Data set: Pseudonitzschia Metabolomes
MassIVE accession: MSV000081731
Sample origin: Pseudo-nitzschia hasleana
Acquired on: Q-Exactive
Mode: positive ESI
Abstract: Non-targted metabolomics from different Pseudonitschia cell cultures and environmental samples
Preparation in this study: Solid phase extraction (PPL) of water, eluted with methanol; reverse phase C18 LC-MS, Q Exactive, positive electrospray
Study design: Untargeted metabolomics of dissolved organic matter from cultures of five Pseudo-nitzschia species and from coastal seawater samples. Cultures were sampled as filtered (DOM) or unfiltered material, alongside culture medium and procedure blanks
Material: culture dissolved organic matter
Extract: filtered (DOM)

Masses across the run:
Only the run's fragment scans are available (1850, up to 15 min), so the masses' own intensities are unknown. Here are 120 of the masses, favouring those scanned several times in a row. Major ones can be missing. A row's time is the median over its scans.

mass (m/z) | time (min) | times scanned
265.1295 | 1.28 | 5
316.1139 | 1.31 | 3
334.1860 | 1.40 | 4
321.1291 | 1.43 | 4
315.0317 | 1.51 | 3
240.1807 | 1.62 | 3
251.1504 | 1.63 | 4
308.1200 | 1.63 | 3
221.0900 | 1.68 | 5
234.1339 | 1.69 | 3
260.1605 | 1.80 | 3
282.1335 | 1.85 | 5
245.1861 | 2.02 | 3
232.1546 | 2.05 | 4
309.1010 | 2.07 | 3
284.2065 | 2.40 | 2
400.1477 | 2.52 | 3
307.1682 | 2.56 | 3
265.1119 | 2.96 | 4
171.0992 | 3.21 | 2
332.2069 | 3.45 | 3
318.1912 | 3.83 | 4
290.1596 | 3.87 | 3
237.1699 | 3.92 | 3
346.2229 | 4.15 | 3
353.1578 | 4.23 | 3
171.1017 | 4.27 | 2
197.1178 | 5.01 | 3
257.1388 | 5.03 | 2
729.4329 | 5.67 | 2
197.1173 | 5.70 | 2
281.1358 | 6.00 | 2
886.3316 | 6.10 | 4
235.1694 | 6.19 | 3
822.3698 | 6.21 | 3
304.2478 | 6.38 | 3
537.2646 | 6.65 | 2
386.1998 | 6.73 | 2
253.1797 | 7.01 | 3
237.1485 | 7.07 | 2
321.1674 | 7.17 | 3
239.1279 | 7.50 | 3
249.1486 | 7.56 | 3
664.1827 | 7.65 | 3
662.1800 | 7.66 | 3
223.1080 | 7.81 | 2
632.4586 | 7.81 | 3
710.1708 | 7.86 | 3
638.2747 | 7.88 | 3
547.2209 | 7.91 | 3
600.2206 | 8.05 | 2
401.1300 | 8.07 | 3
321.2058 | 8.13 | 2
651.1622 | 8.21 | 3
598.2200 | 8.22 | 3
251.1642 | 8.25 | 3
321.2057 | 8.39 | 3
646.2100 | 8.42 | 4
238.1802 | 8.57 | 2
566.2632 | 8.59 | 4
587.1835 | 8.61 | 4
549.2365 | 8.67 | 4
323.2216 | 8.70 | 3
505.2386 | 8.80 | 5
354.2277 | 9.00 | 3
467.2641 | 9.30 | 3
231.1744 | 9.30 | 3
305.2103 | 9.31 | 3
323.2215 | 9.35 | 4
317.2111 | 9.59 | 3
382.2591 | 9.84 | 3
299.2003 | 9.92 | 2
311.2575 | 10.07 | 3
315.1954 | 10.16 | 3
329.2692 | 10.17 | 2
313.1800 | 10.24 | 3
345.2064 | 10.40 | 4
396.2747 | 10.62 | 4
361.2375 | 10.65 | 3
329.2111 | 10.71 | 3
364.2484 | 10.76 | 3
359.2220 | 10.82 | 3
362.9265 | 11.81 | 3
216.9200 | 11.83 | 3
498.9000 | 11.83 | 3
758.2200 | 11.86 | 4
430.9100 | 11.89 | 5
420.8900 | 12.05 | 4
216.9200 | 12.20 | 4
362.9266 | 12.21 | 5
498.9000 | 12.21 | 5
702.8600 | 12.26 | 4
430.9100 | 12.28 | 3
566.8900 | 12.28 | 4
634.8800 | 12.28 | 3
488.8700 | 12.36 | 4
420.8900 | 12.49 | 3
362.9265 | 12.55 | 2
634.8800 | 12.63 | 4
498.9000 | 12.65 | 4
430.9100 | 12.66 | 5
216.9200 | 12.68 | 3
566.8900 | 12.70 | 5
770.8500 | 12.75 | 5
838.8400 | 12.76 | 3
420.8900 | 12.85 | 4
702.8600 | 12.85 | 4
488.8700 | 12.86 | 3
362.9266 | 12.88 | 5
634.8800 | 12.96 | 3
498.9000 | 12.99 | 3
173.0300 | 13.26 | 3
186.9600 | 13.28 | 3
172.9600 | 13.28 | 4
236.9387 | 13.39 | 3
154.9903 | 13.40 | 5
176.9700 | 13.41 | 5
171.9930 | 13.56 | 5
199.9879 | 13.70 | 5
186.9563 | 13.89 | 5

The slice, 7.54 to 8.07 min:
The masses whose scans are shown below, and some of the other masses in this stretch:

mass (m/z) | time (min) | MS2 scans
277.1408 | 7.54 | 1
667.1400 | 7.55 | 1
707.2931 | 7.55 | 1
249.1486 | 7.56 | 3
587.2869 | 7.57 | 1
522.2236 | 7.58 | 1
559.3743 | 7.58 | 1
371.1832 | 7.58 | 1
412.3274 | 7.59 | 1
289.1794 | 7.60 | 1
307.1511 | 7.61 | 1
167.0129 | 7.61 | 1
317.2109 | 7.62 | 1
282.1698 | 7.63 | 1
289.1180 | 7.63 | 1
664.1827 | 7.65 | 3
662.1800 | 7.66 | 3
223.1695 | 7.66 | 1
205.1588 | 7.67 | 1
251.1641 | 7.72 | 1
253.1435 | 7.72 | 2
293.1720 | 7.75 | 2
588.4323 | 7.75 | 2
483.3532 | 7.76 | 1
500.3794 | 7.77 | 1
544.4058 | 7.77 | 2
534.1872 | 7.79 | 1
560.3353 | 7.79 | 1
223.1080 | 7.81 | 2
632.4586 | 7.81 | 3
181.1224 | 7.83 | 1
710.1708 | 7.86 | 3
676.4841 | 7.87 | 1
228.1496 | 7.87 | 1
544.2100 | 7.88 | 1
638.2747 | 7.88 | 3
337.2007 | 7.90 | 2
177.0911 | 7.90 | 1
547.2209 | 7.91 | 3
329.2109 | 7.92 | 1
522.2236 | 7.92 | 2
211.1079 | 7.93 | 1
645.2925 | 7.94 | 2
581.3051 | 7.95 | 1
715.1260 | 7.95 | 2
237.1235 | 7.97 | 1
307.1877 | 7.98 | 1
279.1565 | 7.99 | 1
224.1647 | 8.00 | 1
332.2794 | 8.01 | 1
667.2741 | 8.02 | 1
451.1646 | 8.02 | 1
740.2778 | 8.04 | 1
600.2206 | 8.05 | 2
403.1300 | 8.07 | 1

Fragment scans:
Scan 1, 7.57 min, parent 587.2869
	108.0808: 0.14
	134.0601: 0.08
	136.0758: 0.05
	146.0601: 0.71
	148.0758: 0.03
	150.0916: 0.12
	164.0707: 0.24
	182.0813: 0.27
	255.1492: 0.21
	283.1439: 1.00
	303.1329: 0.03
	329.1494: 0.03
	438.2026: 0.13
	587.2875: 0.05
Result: C33H39N4O6+; most likely C33H38N4O6 as [M+H]+. No structure assigned. Confidence 0.87.
Structure candidates for C33H38N4O6 [M+H]+, most likely first: C=CC1=C(C)C(Cc2[nH]c(C3CC(=O)c4c3[nH]c(Cc3[nH]c(C=O)c(C)c3CCO)c4C)c(CCC(=O)O)c2C)NC1=O (0.12); not listed (0.88)
Annotated peaks: 587.2875: C33H39N4O6+ (precursor); 438.2026: C24H28N3O5+; 283.1439: C17H19N2O2+; 255.1492: C16H19N2O+; 182.0813: C9H12NO3+; 164.0707: C9H10NO2+; 150.0916: C9H12NO+; 146.0601: C9H8NO+; 136.0758: C8H10NO+; 134.0601: C8H8NO+; 108.0808: C7H10N+

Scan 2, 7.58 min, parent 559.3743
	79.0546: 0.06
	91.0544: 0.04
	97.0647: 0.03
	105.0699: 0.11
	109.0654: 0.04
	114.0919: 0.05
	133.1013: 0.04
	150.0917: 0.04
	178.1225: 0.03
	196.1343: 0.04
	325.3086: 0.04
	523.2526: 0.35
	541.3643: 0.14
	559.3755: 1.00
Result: Tentative composition C32H51N2O6+. A better scan would help confirm this. Confidence 0.84.
Annotated peaks: 559.3755: C32H51N2O6+ (precursor); 541.3643: C32H49N2O5+ loss of H2O; 196.1343: C11H18NO2+; 178.1225: C11H16NO+; 150.0917: C9H12NO+; 133.1013: C10H13+; 114.0919: C6H12NO+; 109.0654: C7H9O+; 105.0699: C8H9+; 97.0647: C6H9O+; 91.0544: C7H7+; 79.0546: C6H7+

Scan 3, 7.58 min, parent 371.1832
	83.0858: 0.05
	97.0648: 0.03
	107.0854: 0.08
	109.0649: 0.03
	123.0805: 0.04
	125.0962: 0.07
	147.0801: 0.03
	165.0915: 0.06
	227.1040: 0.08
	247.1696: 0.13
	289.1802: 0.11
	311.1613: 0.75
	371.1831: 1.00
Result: C20H28NaO5+; most likely C20H28O5 as [M+Na]+. No structure assigned. Another ion of the same compound would help confirm this. Confidence 0.70.
Annotated peaks: 371.1831: C20H28NaO5+ (precursor); 311.1613: C18H24NaO3+ loss of C2H4O2; 289.1802: C18H25O3+ loss of C2H3NaO2; 247.1696: C16H23O2+; 227.1040: C13H16NaO2+; 165.0915: C10H13O2+; 147.0801: C10H11O+; 125.0962: C8H13O+; 123.0805: C8H11O+; 109.0649: C7H9O+; 107.0854: C8H11+; 97.0648: C6H9O+; 83.0858: C6H11+

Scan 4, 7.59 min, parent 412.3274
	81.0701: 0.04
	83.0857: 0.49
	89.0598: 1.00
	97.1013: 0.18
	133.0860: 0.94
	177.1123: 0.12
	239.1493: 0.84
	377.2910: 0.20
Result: C20H46NO7+; most likely C20H42O7 as [M+NH4]+. No structure assigned. Confidence 0.99.
Structure candidates for C20H42O7 [M+NH4]+, most likely first: OCCCCCCCCCCOCCOCCOCCOCCOCCO (in silico) (0.09); CCCCCCCCC(O)COCCOCCOCCOCCOCCO (0.07); not listed (0.84)
Annotated peaks: 377.2910: C20H41O6+ loss of H2O + NH3; 239.1493: C10H23O6+; 177.1123: C8H17O4+; 133.0860: C6H13O3+; 97.1013: C7H13+; 89.0598: C4H9O2+; 83.0857: C6H11+; 81.0701: C6H9+

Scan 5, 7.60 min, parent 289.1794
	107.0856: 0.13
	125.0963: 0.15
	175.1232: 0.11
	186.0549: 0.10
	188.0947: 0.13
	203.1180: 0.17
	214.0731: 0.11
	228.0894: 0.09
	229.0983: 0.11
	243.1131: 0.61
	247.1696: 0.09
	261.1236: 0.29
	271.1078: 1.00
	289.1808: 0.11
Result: Tentative composition C18H25O3+.

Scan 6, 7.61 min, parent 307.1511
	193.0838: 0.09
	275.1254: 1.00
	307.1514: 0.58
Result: C15H24NaO5+; most likely C15H24O5 as [M+Na]+. No structure assigned. A better scan would help confirm this. Confidence 0.82.
Annotated peaks: 307.1514: C15H24NaO5+ (precursor); 275.1254: C14H20NaO4+ loss of CH4O; 193.0838: C9H14NaO3+

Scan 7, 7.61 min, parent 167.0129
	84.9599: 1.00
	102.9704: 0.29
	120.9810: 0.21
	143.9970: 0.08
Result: Reads as inorganic or metal-containing ion. Confidence 0.80.

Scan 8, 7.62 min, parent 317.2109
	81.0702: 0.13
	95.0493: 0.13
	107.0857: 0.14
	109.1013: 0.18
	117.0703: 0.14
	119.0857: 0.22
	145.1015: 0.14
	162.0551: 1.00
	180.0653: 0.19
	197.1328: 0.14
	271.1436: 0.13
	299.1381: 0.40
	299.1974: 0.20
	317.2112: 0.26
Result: Ion formula C20H29O3+; adduct and structure open. Confidence 1.00.
Annotated peaks: 317.2112: C20H29O3+ (precursor); 197.1328: C15H17+; 145.1015: C11H13+; 119.0857: C9H11+; 117.0703: C9H9+; 109.1013: C8H13+; 107.0857: C8H11+; 95.0493: C6H7O+; 81.0702: C6H9+

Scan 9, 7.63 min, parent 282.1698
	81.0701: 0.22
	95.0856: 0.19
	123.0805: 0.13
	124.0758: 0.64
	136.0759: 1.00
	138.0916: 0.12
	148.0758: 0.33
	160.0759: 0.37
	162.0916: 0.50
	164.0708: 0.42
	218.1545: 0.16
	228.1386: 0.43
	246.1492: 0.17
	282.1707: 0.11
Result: C15H24NO4+; most likely C15H23NO4 as [M+H]+. No structure assigned. Confidence 0.94.
Annotated peaks: 282.1707: C15H24NO4+ (precursor); 246.1492: C15H20NO2+ loss of 2 H2O; 228.1386: C15H18NO+ loss of 3 H2O; 218.1545: C14H20NO+ loss of CH2O2 + H2O; 164.0708: C9H10NO2+; 162.0916: C10H12NO+; 148.0758: C9H10NO+; 138.0916: C8H12NO+; 136.0759: C8H10NO+; 124.0758: C7H10NO+; 123.0805: C8H11O+; 95.0856: C7H11+; 81.0701: C6H9+

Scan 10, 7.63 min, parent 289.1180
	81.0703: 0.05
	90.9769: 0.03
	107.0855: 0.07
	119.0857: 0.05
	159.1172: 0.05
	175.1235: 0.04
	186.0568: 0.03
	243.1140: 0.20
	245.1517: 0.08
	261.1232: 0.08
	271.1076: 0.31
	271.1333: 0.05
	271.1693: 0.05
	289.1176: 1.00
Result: C15H17N2O4+; most likely C15H16N2O4 as [M+H]+. No structure assigned. Confidence 0.90.
Annotated peaks: 289.1176: C15H17N2O4+ (precursor); 271.1076: C15H15N2O3+ loss of H2O; 261.1232: C14H17N2O3+ loss of CO; 243.1140: C14H15N2O2+ loss of CH2O2; 175.1235: C11H15N2+; 159.1172: C12H15+; 119.0857: C9H11+; 107.0855: C8H11+; 81.0703: C6H9+

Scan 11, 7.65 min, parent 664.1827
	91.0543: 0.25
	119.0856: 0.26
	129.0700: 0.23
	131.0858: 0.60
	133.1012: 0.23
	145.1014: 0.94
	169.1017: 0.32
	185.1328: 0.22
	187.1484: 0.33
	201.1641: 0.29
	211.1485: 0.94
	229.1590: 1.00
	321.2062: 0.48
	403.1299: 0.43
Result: Small ions: 169.1017 C13H13+, 145.1014 C11H13+, 133.1012 C10H13+, 131.0858 C10H11+, 129.0700 C10H9+, 119.0856 C9H11+, 91.0543 C7H7+. Often a marker: 91.0543 (benzyl or tropylium); isomers are possible. Formula candidates: C37H30NO11+ 0.40. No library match.

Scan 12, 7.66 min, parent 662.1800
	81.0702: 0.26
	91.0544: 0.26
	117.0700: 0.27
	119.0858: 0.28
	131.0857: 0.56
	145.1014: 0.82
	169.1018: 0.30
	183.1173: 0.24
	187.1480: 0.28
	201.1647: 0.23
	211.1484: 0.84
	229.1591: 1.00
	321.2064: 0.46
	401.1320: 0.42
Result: Small ions: 169.1018 C13H13+, 145.1014 C11H13+, 131.0857 C10H11+, 119.0858 C9H11+, 117.0700 C9H9+, 91.0544 C7H7+, 81.0702 C6H9+. Often a marker: 91.0544 (benzyl or tropylium); isomers are possible. Formula: undetermined. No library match.

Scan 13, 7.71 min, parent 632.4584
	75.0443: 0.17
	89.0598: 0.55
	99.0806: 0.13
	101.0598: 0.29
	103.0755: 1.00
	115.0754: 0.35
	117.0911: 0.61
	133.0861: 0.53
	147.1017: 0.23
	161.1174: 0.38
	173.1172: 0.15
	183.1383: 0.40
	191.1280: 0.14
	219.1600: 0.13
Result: C30H66NO12+; most likely C30H62O12 as [M+NH4]+. No structure assigned. Confidence 0.98.
Annotated peaks: 219.1600: C11H23O4+; 191.1280: C9H19O4+; 183.1383: C11H19O2+; 173.1172: C9H17O3+; 161.1174: C8H17O3+; 147.1017: C7H15O3+; 133.0861: C6H13O3+; 117.0911: C6H13O2+; 115.0754: C6H11O2+; 103.0755: C5H11O2+; 101.0598: C5H9O2+; 99.0806: C6H11O+; 89.0598: C4H9O2+; 75.0443: C3H7O2+

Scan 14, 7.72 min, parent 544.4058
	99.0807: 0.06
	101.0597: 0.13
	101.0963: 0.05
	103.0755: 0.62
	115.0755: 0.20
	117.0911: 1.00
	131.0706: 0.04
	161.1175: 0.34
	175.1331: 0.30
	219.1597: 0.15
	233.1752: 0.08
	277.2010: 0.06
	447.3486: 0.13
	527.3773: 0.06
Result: C26H58NO10+; most likely C26H54O10 as [M+NH4]+. No structure assigned. Confidence 0.99.
Structure candidates for C26H54O10 [M+NH4]+, most likely first: CC(O)COC(C)COC(C)COC(C)COC(C)COC(C)COC(C)COC(C)COCCO (in silico) (0.15); CCOCC(O)COC(C)COC(C)COC(C)COC(C)COC(C)COC(C)COC(C)CO (0.05); CC(CO)OCC(C)OCC(C)OCC(C)OCC(C)OCC(C)OCC(C)OCC(C)OCCO (in silico) (0.05); not listed (0.75)
Annotated peaks: 527.3773: C26H55O10+ loss of NH3; 277.2010: C14H29O5+; 233.1752: C12H25O4+; 219.1597: C11H23O4+; 175.1331: C9H19O3+; 161.1175: C8H17O3+; 131.0706: C6H11O3+; 117.0911: C6H13O2+; 115.0755: C6H11O2+; 103.0755: C5H11O2+; 101.0963: C6H13O+; 101.0597: C5H9O2+; 99.0807: C6H11O+

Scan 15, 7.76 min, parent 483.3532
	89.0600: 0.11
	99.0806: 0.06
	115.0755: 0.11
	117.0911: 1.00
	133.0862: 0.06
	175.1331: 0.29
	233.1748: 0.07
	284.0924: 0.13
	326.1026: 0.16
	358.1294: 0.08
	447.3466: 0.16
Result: [M+H]+ of C24H50O9; best candidate, uncertain: PPG (8), CC(O)COC(C)COC(C)COC(C)COC(C)COC(C)COC(C)COC(C)CO. Confidence 0.60.
Structure candidates for C24H50O9 [M+H]+, most likely first: PPG (8), CC(O)COC(C)COC(C)COC(C)COC(C)COC(C)COC(C)COC(C)CO (0.60); CC(O)COC(C)COC(C)COC(C)COCC(C)OCC(C)OCC(C)OCC(C)O (0.06); OCCCOCCCOCCCOCCCOCCCOCCCOCCCOCCCO (0.06); not listed (0.28)
Annotated peaks: 233.1748: C12H25O4+; 175.1331: C9H19O3+; 133.0862: C6H13O3+; 117.0911: C6H13O2+; 115.0755: C6H11O2+; 99.0806: C6H11O+; 89.0600: C4H9O2+

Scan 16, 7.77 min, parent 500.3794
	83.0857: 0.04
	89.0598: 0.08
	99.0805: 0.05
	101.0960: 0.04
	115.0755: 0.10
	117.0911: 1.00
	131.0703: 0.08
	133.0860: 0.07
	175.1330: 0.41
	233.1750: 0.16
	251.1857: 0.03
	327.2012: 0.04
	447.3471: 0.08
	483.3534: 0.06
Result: Comes out with scan 15, and the two masses fit one molecule, C24H50O9, as [M+H]+ there and [M+NH4]+ here. Likely PPG (8), CC(O)COC(C)COC(C)COC(C)COC(C)COC(C)COC(C)COC(C)CO (C24H50O9, [M+NH4]+). Confidence 0.76.
Structure candidates for C24H50O9 [M+NH4]+, most likely first: PPG (8), CC(O)COC(C)COC(C)COC(C)COC(C)COC(C)COC(C)COC(C)CO (0.76); OCCCOCCCOCCCOCCCOCCCOCCCOCCCOCCCO (0.05); CC(O)COC(C)COC(C)COC(C)COCC(C)OCC(C)OCC(C)OCC(C)O (0.04); not listed (0.15)
Annotated peaks: 483.3534: C24H51O9+ loss of NH3; 233.1750: C12H25O4+; 175.1330: C9H19O3+; 133.0860: C6H13O3+; 131.0703: C6H11O3+; 117.0911: C6H13O2+; 115.0755: C6H11O2+; 101.0960: C6H13O+; 99.0805: C6H11O+; 89.0598: C4H9O2+ from *COC(C)CO

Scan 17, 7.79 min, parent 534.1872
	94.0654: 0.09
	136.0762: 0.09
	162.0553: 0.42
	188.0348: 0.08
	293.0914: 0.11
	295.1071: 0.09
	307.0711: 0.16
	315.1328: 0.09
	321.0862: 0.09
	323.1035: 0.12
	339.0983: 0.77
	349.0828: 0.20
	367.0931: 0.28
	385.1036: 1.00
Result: C28H28N3O8+; most likely C28H27N3O8 as [M+H]+. No structure assigned. Confidence 0.91.
Annotated peaks: 385.1036: C19H17N2O7+; 367.0931: C19H15N2O6+; 349.0828: C19H13N2O5+; 339.0983: C18H15N2O5+; 323.1035: C18H15N2O4+; 321.0862: C18H13N2O4+; 307.0711: C17H11N2O4+; 295.1071: C17H15N2O3+; 293.0914: C17H13N2O3+; 188.0348: C10H6NO3+; 162.0553: C9H8NO2+; 136.0762: C8H10NO+; 94.0654: C6H8N+

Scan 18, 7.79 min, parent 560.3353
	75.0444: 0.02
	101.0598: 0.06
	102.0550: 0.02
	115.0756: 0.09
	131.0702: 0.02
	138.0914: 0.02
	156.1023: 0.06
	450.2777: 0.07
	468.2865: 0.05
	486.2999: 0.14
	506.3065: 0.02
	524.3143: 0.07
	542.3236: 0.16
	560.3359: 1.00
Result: Precursor loses H2O to 542.3236, 2 H2O to 524.3143. Formula candidates: C28H51NO8P+ 0.80; C33H47NNaO5+ 0.09; C30H46N3O7+ 0.08. The first would be C28H50NO8P as [M+H]+. Assuming C28H51NO8P+: peaks explained: 542.3236 C28H49NO7P+, 524.3143 C28H47NO6P+, 486.2999 C25H45NO6P+, 468.2865 C25H43NO5P+, 450.2777 C25H41NO4P+, 156.1023 C8H14NO2+, 138.0914 C8H12NO+, 131.0702 C6H11O3+, 115.0756 C6H11O2+, 102.0550 C4H8NO2+, 101.0598 C5H9O2+, 75.0444 C3H7O2+. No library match.

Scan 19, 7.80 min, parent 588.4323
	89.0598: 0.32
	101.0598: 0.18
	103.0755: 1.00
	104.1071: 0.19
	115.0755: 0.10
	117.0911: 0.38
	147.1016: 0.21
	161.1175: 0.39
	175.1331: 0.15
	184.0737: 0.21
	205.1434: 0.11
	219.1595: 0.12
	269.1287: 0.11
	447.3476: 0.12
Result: C28H62NO11+; most likely C28H58O11 as [M+NH4]+. No structure assigned. Confidence 0.94. Likely class: Organooxygen compounds.
Annotated peaks: 219.1595: C11H23O4+; 205.1434: C10H21O4+; 175.1331: C9H19O3+; 161.1175: C8H17O3+; 147.1016: C7H15O3+; 117.0911: C6H13O2+; 115.0755: C6H11O2+; 103.0755: C5H11O2+; 101.0598: C5H9O2+; 89.0598: C4H9O2+

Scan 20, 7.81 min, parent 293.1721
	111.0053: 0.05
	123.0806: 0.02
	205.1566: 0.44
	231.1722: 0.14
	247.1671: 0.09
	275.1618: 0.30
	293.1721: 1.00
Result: C15H26NaO4+; most likely C15H26O4 as [M+Na]+. No structure assigned. Confidence 0.85.
Annotated peaks: 293.1721: C15H26NaO4+ (precursor); 275.1618: C15H24NaO3+ loss of H2O; 247.1671: C14H24NaO2+ loss of CH2O2; 231.1722: C14H24NaO+ loss of CH2O3; 205.1566: C12H22NaO+ loss of C3H4O3; 123.0806: C8H11O+; 111.0053: C3H4NaO3+

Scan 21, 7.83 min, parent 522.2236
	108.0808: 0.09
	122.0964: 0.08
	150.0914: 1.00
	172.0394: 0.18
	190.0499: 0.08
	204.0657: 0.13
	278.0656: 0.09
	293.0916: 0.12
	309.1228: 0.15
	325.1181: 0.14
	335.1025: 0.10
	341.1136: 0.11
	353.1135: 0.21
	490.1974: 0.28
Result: C28H32N3O7+; most likely C28H31N3O7 as [M+H]+. No structure assigned. Confidence 0.97.
Annotated peaks: 490.1974: C27H28N3O6+ loss of CH4O; 353.1135: C19H17N2O5+; 341.1136: C18H17N2O5+; 335.1025: C19H15N2O4+; 325.1181: C18H17N2O4+; 309.1228: C18H17N2O3+; 293.0916: C17H13N2O3+; 278.0656: C13H12NO6+; 204.0657: C11H10NO3+; 190.0499: C10H8NO3+; 172.0394: C10H6NO2+; 150.0914: C9H12NO+; 122.0964: C8H12N+; 108.0808: C7H10N+

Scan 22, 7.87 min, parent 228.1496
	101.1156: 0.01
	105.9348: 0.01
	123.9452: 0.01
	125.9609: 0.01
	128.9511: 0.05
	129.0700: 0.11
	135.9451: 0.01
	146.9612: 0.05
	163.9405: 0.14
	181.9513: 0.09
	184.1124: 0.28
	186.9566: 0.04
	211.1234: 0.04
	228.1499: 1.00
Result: Tentative composition C14H18N3+. Confidence 0.84.
Structure candidates for C14H14N2 [M+NH4]+, most likely first: CC(C#N)C1CCC(C#N)c2ccccc21 (0.23); not listed (0.77)
Annotated peaks: 228.1499: C14H18N3+ (precursor); 211.1234: C14H15N2+ loss of NH3; 184.1124: C13H14N+ loss of CH4N2; 129.0700: C10H9+ loss of C4H9N3

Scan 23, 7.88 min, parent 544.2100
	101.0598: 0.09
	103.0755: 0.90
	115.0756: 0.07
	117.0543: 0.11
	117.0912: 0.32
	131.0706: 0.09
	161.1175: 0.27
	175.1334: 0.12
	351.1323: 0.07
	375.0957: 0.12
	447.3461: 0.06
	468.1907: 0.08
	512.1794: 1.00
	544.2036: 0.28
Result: Small ions: 161.1175 C8H17O3+, 131.0706 C6H11O3+, 117.0912 C6H13O2+, 117.0543 C5H9O3+, 115.0756 C6H11O2+, 103.0755 C5H11O2+, 101.0598 C5H9O2+. Formula: undetermined. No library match.

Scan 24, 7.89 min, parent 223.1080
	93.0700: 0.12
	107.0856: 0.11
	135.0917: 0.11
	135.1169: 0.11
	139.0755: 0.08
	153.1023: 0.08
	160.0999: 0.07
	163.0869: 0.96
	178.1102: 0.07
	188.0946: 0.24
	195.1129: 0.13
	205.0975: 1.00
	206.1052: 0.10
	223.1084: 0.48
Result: C11H15N2O3+; most likely C11H14N2O3 as [M+H]+. No structure assigned. Confidence 0.92.
Annotated peaks: 223.1084: C11H15N2O3+ (precursor); 205.0975: C11H13N2O2+ loss of H2O; 195.1129: C10H15N2O2+ loss of CO; 188.0946: C11H12N2O+•; 163.0869: C9H11N2O+ loss of C2H4O2; 153.1023: C8H13N2O+ loss of C3H2O2; 139.0755: C8H11O2+ loss of C3H4N2O; 135.1169: C10H15+ loss of CN2O3; 135.0917: C8H11N2+ loss of C3H4O3; 107.0856: C8H11+; 93.0700: C7H9+

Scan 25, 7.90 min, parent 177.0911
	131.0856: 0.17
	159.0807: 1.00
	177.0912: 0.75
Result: Ion formula C11H13O2+; adduct and structure open. Confidence 1.00.
Annotated peaks: 177.0912: C11H13O2+ (precursor); 159.0807: C11H11O+ loss of H2O; 131.0856: C10H11+ loss of CH2O2

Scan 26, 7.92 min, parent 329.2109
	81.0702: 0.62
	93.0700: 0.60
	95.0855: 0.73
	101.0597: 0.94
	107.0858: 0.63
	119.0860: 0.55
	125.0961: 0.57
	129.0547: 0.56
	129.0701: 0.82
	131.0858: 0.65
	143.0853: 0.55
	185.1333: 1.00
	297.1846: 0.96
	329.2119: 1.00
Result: Ion formula C21H29O3+; adduct and structure open. Confidence 1.00.
Annotated peaks: 329.2119: C21H29O3+ (precursor); 297.1846: C20H25O2+ loss of CH4O; 185.1333: C14H17+; 143.0853: C11H11+; 131.0858: C10H11+; 129.0701: C10H9+; 129.0547: C6H9O3+; 125.0961: C8H13O+; 119.0860: C9H11+; 107.0858: C8H11+; 101.0597: C5H9O2+; 95.0855: C7H11+; 93.0700: C7H9+; 81.0702: C6H9+

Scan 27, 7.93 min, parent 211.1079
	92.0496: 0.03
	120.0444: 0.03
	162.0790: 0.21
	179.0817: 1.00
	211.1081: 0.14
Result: C10H15N2O3+; most likely C10H14N2O3 as [M+H]+. No structure assigned. Confidence 0.75.
Annotated peaks: 211.1081: C10H15N2O3+ (precursor); 179.0817: C9H11N2O2+ loss of CH4O; 162.0790: C9H10N2O+•

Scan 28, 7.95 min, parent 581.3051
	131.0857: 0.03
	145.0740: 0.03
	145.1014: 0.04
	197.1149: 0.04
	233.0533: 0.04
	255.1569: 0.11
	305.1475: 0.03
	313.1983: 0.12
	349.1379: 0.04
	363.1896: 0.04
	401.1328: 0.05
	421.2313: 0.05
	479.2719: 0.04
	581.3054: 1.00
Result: C27H46N2NaO10+; most likely C27H46N2O10 as [M+Na]+. No structure assigned. A better scan would help confirm this. Confidence 0.74.
Annotated peaks: 581.3054: C27H46N2NaO10+ (precursor); 479.2719: C23H40N2NaO7+; 421.2313: C20H34N2NaO6+; 401.1328: C17H23NO10+•; 363.1896: C17H28N2NaO5+; 349.1379: C15H22N2NaO6+; 305.1475: C14H22N2NaO4+; 255.1569: C12H24NaO4+; 233.0533: C9H10N2NaO4+; 197.1149: C9H18NaO3+; 145.1014: C11H13+; 145.0740: C7H10N2Na+; 131.0857: C10H11+

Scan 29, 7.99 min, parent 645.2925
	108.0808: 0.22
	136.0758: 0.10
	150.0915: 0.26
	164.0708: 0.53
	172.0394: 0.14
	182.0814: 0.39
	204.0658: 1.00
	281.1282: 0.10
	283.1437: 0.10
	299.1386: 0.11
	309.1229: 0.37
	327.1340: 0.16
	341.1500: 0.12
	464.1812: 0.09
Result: C35H41N4O8+; most likely C35H40N4O8 as [M+H]+. No structure assigned. Confidence 0.98. Likely class: Tetrapyrroles and derivatives.
Structure candidates for C35H40N4O8 [M+H]+, most likely first: CCc1c(Cc2[nH]c3c(c2C)C(=O)C(C(=O)OC)C3c2[nH]c(CC3NC(=O)C(C4CO4)=C3C)c(C)c2CCC(=O)O)[nH]c(C=O)c1C (in silico) (0.13); C=CC1=C(C)C(Cc2[nH]c(C3c4[nH]c(Cc5[nH]c(C=O)c(C)c5CCO)c(C)c4C(=O)C3C(=O)OC)c(CCC(=O)O)c2C)NC1=O (0.09); not listed (0.78)
Annotated peaks: 464.1812: C25H26N3O6+; 341.1500: C19H21N2O4+; 327.1340: C18H19N2O4+; 309.1229: C18H17N2O3+; 299.1386: C17H19N2O3+; 283.1437: C17H19N2O2+; 281.1282: C17H17N2O2+; 204.0658: C11H10NO3+; 182.0814: C9H12NO3+; 172.0394: C10H6NO2+; 164.0708: C9H10NO2+; 150.0915: C9H12NO+; 136.0758: C8H10NO+; 108.0808: C7H10N+

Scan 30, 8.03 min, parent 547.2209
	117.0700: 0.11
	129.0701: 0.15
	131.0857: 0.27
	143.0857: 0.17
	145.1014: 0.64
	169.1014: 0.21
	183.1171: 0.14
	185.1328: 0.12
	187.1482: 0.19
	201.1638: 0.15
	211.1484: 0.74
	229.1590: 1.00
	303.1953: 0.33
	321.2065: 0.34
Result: Tentatively the lipid SQMG 16:5 (C25H38O11S, [M+H]+). Confidence 0.51.
Annotated peaks: 321.2065: C19H29O4+; 303.1953: C19H27O3+; 229.1590: C16H21O+; 211.1484: C16H19+; 201.1638: C15H21+; 187.1482: C14H19+; 185.1328: C14H17+; 183.1171: C14H15+; 169.1014: C13H13+; 145.1014: C11H13+; 143.0857: C11H11+; 131.0857: C10H11+; 129.0701: C10H9+; 117.0700: C9H9+

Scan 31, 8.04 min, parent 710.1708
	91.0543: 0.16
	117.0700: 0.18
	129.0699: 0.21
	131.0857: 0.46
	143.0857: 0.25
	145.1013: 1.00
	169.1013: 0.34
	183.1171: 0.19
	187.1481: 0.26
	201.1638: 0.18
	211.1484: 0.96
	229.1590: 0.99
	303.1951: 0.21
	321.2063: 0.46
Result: Formula candidates: C34H32NO16+ 0.52. The first would be C34H28O16 as [M+NH4]+. Assuming C34H32NO16+: peaks explained: 229.1590 C16H21O+, 211.1484 C16H19+, 201.1638 C15H21+, 187.1481 C14H19+, 183.1171 C14H15+, 169.1013 C13H13+, 145.1013 C11H13+, 143.0857 C11H11+, 131.0857 C10H11+, 129.0699 C10H9+, 117.0700 C9H9+, 91.0543 C7H7+. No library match.

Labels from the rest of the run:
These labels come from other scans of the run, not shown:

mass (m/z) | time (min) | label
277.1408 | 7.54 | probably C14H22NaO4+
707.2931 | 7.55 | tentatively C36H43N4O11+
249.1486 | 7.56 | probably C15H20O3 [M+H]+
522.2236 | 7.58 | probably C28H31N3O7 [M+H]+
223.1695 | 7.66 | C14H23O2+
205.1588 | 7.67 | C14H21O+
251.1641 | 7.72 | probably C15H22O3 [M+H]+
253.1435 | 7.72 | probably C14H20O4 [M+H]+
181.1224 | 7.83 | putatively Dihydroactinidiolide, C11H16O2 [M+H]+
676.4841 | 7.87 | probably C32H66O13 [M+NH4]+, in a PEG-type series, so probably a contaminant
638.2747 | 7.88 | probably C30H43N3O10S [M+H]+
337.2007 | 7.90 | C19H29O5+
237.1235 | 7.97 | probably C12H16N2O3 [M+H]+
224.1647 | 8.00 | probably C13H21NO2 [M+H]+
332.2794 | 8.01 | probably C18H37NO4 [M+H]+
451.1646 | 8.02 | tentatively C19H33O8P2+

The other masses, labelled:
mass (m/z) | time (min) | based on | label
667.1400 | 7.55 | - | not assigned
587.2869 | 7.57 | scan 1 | probably C33H38N4O6 [M+H]+
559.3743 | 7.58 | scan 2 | tentatively C32H51N2O6+
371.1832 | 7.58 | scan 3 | probably C20H28O5 [M+Na]+
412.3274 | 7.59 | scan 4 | probably C20H42O7 [M+NH4]+
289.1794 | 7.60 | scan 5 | tentatively C18H25O3+
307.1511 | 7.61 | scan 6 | probably C15H24O5 [M+Na]+
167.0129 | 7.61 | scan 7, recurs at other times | probably an inorganic or metal-containing ion (perhaps background, or a peak's tail)
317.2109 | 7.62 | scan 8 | C20H29O3+
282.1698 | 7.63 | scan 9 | probably C15H23NO4 [M+H]+
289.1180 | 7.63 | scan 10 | probably C15H16N2O4 [M+H]+
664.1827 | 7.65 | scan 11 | not assigned
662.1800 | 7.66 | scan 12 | not assigned
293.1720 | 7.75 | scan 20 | probably C15H26O4 [M+Na]+
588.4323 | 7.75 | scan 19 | probably C28H58O11 [M+NH4]+, in a PEG-type series, so probably a contaminant
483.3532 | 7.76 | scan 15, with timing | probably [M+H]+ of the molecule that gives 500.3794 (likely PPG (8)), usually a lab contaminant
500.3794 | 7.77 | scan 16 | likely PPG (8), C24H50O9 [M+NH4]+, usually a lab contaminant
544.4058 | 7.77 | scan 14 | probably C26H54O10 [M+NH4]+, in a PEG-type series, so probably a contaminant
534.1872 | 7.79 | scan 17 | probably C28H27N3O8 [M+H]+
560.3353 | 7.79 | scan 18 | not assigned
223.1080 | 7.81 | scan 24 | probably C11H14N2O3 [M+H]+
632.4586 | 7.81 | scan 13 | probably C30H62O12 [M+NH4]+, in a PEG-type series, so probably a contaminant
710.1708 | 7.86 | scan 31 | not assigned
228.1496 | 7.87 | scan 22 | tentatively C14H18N3+
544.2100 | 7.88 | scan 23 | not assigned
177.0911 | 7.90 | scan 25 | C11H13O2+
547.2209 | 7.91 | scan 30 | tentatively SQMG 16:5, C25H38O11S [M+H]+
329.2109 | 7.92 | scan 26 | C21H29O3+
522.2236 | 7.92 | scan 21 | probably C28H31N3O7 [M+H]+
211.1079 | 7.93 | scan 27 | probably C10H14N2O3 [M+H]+
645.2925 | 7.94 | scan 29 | probably C35H40N4O8 [M+H]+
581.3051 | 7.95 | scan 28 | probably C27H46N2O10 [M+Na]+
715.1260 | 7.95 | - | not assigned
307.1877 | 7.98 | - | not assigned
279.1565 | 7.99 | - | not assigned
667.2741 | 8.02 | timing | probably [M+Na]+ of the molecule that gives 645.2925 (C35H40N4O8)
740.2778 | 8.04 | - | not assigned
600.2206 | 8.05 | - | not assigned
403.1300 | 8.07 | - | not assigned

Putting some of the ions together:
- At 7.77 min, 2 masses probably come from one molecule, likely PPG (8) (C24H50O9), usually a lab contaminant: 500.3794 [M+NH4]+ and 483.3532 [M+H]+.
- At 7.94 min, 2 masses probably come from one molecule, C35H40N4O8: 645.2925 [M+H]+ and 667.2741 [M+Na]+.